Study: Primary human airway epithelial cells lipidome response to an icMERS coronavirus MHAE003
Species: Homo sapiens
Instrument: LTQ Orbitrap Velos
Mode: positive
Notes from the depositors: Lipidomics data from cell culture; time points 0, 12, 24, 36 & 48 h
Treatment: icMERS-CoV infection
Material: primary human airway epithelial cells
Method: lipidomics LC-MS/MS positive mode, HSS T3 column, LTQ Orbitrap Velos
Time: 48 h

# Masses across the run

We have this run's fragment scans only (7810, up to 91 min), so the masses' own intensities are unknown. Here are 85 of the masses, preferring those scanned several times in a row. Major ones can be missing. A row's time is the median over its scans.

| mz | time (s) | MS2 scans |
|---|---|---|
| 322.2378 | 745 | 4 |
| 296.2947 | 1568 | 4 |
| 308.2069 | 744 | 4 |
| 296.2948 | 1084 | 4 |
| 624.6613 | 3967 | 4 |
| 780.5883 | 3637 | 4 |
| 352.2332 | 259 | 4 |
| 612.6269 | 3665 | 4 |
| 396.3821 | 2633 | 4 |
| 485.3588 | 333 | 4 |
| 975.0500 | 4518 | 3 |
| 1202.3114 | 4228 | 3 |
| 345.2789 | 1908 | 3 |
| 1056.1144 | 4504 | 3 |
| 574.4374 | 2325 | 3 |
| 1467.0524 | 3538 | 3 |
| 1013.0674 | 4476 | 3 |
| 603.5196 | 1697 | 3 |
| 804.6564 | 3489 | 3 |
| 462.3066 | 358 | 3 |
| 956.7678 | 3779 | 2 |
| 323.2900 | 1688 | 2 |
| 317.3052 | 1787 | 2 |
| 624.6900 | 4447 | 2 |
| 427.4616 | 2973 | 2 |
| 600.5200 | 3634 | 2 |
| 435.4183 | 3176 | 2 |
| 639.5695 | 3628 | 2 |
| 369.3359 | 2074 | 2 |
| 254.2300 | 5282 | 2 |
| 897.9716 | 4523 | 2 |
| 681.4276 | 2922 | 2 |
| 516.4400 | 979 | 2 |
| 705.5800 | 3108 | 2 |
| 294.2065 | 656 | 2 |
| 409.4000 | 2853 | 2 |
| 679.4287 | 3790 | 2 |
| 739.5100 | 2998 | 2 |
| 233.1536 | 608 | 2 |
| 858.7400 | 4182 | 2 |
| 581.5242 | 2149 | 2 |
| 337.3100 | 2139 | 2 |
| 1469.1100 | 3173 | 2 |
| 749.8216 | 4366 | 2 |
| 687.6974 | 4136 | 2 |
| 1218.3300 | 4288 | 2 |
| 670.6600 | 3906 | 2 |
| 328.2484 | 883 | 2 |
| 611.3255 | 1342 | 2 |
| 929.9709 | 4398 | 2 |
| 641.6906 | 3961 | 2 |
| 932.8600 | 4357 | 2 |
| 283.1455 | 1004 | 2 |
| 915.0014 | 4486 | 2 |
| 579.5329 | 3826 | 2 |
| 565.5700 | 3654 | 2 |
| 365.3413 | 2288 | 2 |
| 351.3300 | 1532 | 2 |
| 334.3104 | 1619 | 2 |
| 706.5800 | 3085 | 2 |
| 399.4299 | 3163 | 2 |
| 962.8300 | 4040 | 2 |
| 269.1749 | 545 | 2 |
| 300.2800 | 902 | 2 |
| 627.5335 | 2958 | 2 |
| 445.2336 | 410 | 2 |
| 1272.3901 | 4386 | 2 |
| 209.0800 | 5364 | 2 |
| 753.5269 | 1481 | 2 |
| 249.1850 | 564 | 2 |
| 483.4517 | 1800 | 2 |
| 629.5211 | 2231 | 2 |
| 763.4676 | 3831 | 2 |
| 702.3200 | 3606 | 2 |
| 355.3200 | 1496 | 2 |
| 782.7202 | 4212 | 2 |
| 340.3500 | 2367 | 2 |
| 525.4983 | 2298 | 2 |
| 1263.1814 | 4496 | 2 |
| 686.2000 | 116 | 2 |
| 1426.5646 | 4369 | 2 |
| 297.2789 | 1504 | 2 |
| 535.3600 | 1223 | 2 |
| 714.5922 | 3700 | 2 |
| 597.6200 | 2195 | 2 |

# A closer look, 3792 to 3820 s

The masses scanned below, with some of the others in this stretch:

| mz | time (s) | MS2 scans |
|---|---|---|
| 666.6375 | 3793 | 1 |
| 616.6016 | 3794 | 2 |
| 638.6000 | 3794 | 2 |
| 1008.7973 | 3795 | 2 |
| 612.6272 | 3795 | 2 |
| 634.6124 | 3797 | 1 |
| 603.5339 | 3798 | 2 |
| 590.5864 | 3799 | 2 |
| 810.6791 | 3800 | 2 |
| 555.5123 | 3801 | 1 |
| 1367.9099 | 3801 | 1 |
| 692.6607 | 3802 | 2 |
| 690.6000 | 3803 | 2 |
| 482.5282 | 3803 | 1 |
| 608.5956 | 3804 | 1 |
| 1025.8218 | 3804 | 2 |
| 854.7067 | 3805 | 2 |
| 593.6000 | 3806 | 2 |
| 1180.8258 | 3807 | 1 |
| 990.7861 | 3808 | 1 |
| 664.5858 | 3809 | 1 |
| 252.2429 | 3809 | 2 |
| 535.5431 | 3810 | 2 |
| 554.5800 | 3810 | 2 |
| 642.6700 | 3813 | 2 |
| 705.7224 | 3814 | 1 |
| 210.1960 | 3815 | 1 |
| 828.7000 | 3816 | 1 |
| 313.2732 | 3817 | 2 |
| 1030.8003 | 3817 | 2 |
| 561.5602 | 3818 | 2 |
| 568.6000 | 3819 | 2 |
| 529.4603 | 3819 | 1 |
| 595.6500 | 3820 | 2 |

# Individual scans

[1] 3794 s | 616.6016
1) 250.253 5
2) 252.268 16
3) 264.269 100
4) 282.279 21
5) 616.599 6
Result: ceramide; Cer 18:1;O2/23:1; C41H79NO3; [M+H-H2O]+.
Annotated peaks:
  616.599: precursor
  282.279: C18H36NO+
  264.269: C18H34N+
  252.268: C17H34N+
  250.253: C17H32N+

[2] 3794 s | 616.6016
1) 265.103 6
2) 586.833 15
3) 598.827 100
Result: Composition C41H78NO2+; not identified further. This scan alone may not settle the call. Some main peaks are unassigned, so the spectrum may be mixed.

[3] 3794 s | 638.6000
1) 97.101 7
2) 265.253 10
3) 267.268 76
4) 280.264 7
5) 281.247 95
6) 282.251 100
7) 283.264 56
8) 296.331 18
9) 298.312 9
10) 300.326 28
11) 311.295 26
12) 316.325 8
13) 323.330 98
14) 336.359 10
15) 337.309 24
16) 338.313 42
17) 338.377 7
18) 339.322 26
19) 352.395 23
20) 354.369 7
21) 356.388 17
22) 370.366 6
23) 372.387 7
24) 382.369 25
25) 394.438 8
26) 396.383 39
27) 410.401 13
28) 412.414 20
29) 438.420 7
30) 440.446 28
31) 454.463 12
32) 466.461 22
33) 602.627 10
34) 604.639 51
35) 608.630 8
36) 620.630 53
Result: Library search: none. No formula scored well. Mass differences fit HCl to 602.627. By mass alone: 97.101 C7H13+.

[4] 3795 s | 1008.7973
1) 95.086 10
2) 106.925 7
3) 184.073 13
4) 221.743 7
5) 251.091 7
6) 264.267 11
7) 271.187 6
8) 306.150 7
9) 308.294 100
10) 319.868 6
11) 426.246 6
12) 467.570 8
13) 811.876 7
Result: Tentative composition C59H111NO9P+.
Annotated peaks:
  308.294: C20H38NO+
  306.150: C20H20NO2+
  264.267: C18H34N+
  251.091: C13H15O5+
  184.073: C5H15NO4P+
  95.086: C7H11+
Chance of each structure for C59H110NO9P [M+H]+:
  CCCCCCCCC=CCCCCCCCC(=O)NCCOP(=O)(O)OCC(COC(=O)CCCCCCCC=CCCCCCCCC)OC(=O)CCCCCCCC=CCCCCCCCC (0.12)
  CCCCCCC=CC=CCCCCCCCC(=O)OC(COC(=O)CCCCCCCCCCCCCCCCC)COP(=O)(O)OCCNC(=O)CCCCCCCC=CCCCCCCCC (0.05)
  CCCCCCC=CC=CCCCCCCCC(=O)OCC(COP(=O)(O)OCCNC(=O)CCCCCCCC=CCCCCCCCC)OC(=O)CCCCCCCCCCCCCCCCC (0.05)
  CCCCCCC=CC=CCCCCCCCC(=O)OC(COC(=O)CCCCCCCCCCCCCCCCC)COP(=O)(O)OCCNC(=O)CCCCCCCCCC=CCCCCCC (0.03)
  something else (0.75)

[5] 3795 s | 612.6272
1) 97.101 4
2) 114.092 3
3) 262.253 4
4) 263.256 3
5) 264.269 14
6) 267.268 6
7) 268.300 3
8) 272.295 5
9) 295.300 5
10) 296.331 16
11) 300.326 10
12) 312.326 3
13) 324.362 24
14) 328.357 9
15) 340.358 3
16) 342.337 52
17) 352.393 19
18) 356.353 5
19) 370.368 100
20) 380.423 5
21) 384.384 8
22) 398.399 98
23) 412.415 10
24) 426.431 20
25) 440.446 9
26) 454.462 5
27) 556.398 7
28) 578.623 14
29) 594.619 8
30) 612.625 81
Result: Tentative composition C39H82NO3+.
Annotated peaks:
  612.625: precursor
  594.619: C39H80NO2+ loss of H2O
  454.462: C29H60NO2+
  440.446: C28H58NO2+
  426.431: C27H56NO2+
  412.415: C26H54NO2+
  398.399: C25H52NO2+
  384.384: C24H50NO2+
  380.423: C26H54N+
  370.368: C23H48NO2+
  356.353: C22H46NO2+
  352.393: C24H50N+
  342.337: C21H44NO2+
  328.357: C21H46NO+
  324.362: C22H46N+
  300.326: C19H42NO+
  296.331: C20H42N+
  295.300: C20H39O+
  272.295: C17H38NO+
  267.268: C18H35O+
  264.269: C18H34N+

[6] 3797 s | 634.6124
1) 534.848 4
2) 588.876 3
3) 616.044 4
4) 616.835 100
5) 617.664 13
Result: Composition C41H80NO3+; not identified further. This scan alone may not settle the call. Some main peaks are unassigned, so the spectrum may be mixed.

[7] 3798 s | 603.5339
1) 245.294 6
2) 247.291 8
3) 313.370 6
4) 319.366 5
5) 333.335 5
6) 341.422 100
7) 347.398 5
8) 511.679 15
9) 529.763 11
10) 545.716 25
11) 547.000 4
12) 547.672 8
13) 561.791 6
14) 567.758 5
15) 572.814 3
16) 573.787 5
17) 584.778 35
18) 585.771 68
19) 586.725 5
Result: Tentative composition C39H71O4+.

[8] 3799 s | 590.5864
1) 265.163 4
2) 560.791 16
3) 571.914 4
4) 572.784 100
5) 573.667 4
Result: Composition C39H76NO2+; not identified further. This scan alone may not settle the call. Some main peaks are unassigned, so the spectrum may be mixed.

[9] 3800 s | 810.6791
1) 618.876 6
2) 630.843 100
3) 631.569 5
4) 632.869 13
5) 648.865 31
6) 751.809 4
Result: Composition C48H92NO8+; not identified further. This scan alone may not settle the call. Some main peaks are unassigned, so the spectrum may be mixed.

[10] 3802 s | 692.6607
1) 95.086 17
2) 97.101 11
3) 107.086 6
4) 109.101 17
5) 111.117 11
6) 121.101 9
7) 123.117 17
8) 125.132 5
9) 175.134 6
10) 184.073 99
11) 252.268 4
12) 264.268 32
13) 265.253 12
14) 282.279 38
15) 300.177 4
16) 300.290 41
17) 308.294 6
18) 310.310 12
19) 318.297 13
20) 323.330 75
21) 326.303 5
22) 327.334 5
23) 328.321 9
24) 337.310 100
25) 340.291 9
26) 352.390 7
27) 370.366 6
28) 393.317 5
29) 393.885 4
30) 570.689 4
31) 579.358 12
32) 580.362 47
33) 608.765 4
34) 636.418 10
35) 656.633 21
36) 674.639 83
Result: Reads as inorganic or metal-containing ion. This scan alone may not settle the call.

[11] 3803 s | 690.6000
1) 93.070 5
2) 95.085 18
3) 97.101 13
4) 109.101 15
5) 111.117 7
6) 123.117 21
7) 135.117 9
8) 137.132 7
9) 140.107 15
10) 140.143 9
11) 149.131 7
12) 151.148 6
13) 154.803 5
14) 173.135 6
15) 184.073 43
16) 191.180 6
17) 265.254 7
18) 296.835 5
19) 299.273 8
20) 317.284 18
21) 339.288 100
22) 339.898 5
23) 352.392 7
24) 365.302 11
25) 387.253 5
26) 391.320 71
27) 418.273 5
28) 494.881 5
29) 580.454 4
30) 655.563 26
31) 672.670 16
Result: Precursor ion composition C43H80NO5+; no structure assigned.
Annotated peaks:
  655.563: C43H75O4+ loss of H2O + NH3
  391.320: C25H43O3+
  365.302: C23H41O3+
  352.392: C24H50N+
  339.288: C21H39O3+
  317.284: C22H37O+
  299.273: C22H35+
  265.254: C18H33O+
  191.180: C14H23+
  151.148: C11H19+
  137.132: C10H17+
  135.117: C10H15+
  123.117: C9H15+
  111.117: C8H15+
  109.101: C8H13+
  97.101: C7H13+
  95.085: C7H11+
  93.070: C7H9+

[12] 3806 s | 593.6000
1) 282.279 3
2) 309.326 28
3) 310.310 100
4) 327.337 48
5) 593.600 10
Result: Likely CCCCCCCCCCCCCCCCCC(=O)NCCNC(=O)CCCCCCCCCCCCCCCCC or a close isomer (C38H76N2O2, [M+H]+). Likely class: Fatty Acyls.
Annotated peaks:
  593.600: precursor
  327.337: C20H43N2O+
  310.310: C20H40NO+
  309.326: C20H41N2+

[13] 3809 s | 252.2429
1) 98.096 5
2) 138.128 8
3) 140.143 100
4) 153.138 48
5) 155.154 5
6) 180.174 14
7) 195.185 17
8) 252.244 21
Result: C15H30N3+; most likely C15H29N3 as [M+H]+. No structure assigned.
Annotated peaks:
  252.244: precursor
  195.185: C12H23N2+ loss of C3H7N
  180.174: C12H22N+ loss of C3H8N2
  155.154: C9H19N2+ loss of C6H11N
  153.138: C9H17N2+ loss of C6H13N
  140.143: C9H18N+
  138.128: C9H16N+
  98.096: C6H12N+

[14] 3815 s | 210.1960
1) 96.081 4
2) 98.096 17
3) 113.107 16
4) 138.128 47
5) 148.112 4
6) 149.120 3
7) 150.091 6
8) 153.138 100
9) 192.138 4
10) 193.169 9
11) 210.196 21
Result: C12H24N3+; most likely C12H23N3 as [M+H]+. No structure assigned.
Annotated peaks:
  210.196: precursor
  193.169: C12H21N2+ loss of NH3
  153.138: C9H17N2+ loss of C3H7N
  138.128: C9H16N+ loss of C3H8N2
  113.107: C6H13N2+ loss of C6H11N
  98.096: C6H12N+
  96.081: C6H10N+

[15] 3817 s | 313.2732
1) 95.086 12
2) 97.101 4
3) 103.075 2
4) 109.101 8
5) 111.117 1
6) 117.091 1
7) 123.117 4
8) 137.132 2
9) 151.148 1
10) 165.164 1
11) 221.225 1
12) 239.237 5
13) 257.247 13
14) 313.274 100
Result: Composition C19H37O3+; not identified further. Likely class: Glycerolipids.
Annotated peaks:
  313.274: precursor
  257.247: C16H33O2+ loss of C3H4O
  239.237: C16H31O+ loss of C3H6O2
  221.225: C16H29+ loss of C3H8O3
  165.164: C12H21+
  151.148: C11H19+
  137.132: C10H17+
  123.117: C9H15+
  117.091: C6H13O2+
  111.117: C8H15+
  109.101: C8H13+
  103.075: C5H11O2+
  97.101: C7H13+
  95.086: C7H11+

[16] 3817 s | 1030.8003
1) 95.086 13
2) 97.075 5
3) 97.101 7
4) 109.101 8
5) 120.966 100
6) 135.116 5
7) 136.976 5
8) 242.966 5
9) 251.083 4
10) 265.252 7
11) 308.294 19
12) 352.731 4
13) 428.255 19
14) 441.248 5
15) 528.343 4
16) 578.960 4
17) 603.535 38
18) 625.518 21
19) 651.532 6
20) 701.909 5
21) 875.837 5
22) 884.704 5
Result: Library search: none. No formula scored well. By mass alone: 135.116 C10H15+, 109.101 C8H13+, 97.101 C7H13+, 95.086 C7H11+.

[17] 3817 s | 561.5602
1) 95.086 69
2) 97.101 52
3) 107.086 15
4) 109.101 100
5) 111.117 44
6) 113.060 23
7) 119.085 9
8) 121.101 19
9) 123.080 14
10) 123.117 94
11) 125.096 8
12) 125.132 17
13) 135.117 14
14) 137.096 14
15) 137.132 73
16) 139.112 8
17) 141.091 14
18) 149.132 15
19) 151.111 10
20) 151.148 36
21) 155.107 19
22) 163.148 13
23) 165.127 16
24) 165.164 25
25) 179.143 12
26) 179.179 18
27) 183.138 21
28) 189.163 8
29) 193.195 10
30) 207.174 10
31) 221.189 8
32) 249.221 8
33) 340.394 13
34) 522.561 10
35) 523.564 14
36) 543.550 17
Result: Tentative composition C38H73O2+.
Annotated peaks:
  543.550: C38H71O+ loss of H2O
  249.221: C17H29O+
  221.189: C15H25O+
  207.174: C14H23O+
  193.195: C14H25+
  189.163: C14H21+
  183.138: C11H19O2+
  179.179: C13H23+
  179.143: C12H19O+
  165.164: C12H21+
  165.127: C11H17O+
  163.148: C12H19+
  155.107: C9H15O2+
  151.148: C11H19+
  151.111: C10H15O+
  149.132: C11H17+
  141.091: C8H13O2+
  139.112: C9H15O+
  137.132: C10H17+
  137.096: C9H13O+
  135.117: C10H15+
  125.132: C9H17+
  125.096: C8H13O+
  123.117: C9H15+
  123.080: C8H11O+
  121.101: C9H13+
  119.085: C9H11+
  113.060: C6H9O2+
  111.117: C8H15+
  109.101: C8H13+
  107.086: C8H11+
  97.101: C7H13+
  95.086: C7H11+

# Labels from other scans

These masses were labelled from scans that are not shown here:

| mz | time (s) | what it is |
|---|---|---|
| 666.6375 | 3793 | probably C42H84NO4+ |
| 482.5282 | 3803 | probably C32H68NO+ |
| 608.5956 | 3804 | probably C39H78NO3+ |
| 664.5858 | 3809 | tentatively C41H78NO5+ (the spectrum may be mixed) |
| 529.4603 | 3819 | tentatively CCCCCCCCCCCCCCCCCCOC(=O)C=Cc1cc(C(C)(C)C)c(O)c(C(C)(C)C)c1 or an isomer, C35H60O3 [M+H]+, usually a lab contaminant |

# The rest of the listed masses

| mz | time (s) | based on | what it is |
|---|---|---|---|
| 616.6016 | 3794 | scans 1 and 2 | Cer 18:1;O2/23:1, C41H79NO3 [M+H-H2O]+ |
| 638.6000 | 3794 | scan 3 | no label |
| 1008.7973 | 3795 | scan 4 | tentatively C59H111NO9P+ |
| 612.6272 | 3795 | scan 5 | tentatively C39H82NO3+ |
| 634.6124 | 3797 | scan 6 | probably C41H80NO3+ (the spectrum may be mixed) |
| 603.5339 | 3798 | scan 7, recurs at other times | tentatively C39H71O4+ (perhaps background, or a peak's tail) |
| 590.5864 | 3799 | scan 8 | probably C39H76NO2+ (the spectrum may be mixed) |
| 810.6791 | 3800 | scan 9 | probably C48H92NO8+ (the spectrum may be mixed) |
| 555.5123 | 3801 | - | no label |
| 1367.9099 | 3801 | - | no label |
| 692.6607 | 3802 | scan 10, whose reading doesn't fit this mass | no label |
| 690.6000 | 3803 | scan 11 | C43H80NO5+ |
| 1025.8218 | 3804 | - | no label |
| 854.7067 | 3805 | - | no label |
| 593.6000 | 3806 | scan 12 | likely CCCCCCCCCCCCCCCCCC(=O)NCCNC(=O)CCCCCCCCCCCCCCCCC or an isomer, C38H76N2O2 [M+H]+, usually a lab contaminant |
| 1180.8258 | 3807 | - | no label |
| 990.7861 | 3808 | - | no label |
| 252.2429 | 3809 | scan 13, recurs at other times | probably C15H29N3 [M+H]+ (perhaps background, or a peak's tail) |
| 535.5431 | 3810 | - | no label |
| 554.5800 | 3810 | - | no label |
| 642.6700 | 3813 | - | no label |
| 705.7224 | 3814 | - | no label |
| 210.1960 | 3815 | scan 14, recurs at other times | probably C12H23N3 [M+H]+ (perhaps background, or a peak's tail) |
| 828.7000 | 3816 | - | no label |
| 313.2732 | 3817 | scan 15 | C19H37O3+ |
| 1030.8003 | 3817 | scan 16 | no label |
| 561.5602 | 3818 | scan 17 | tentatively C38H73O2+ |
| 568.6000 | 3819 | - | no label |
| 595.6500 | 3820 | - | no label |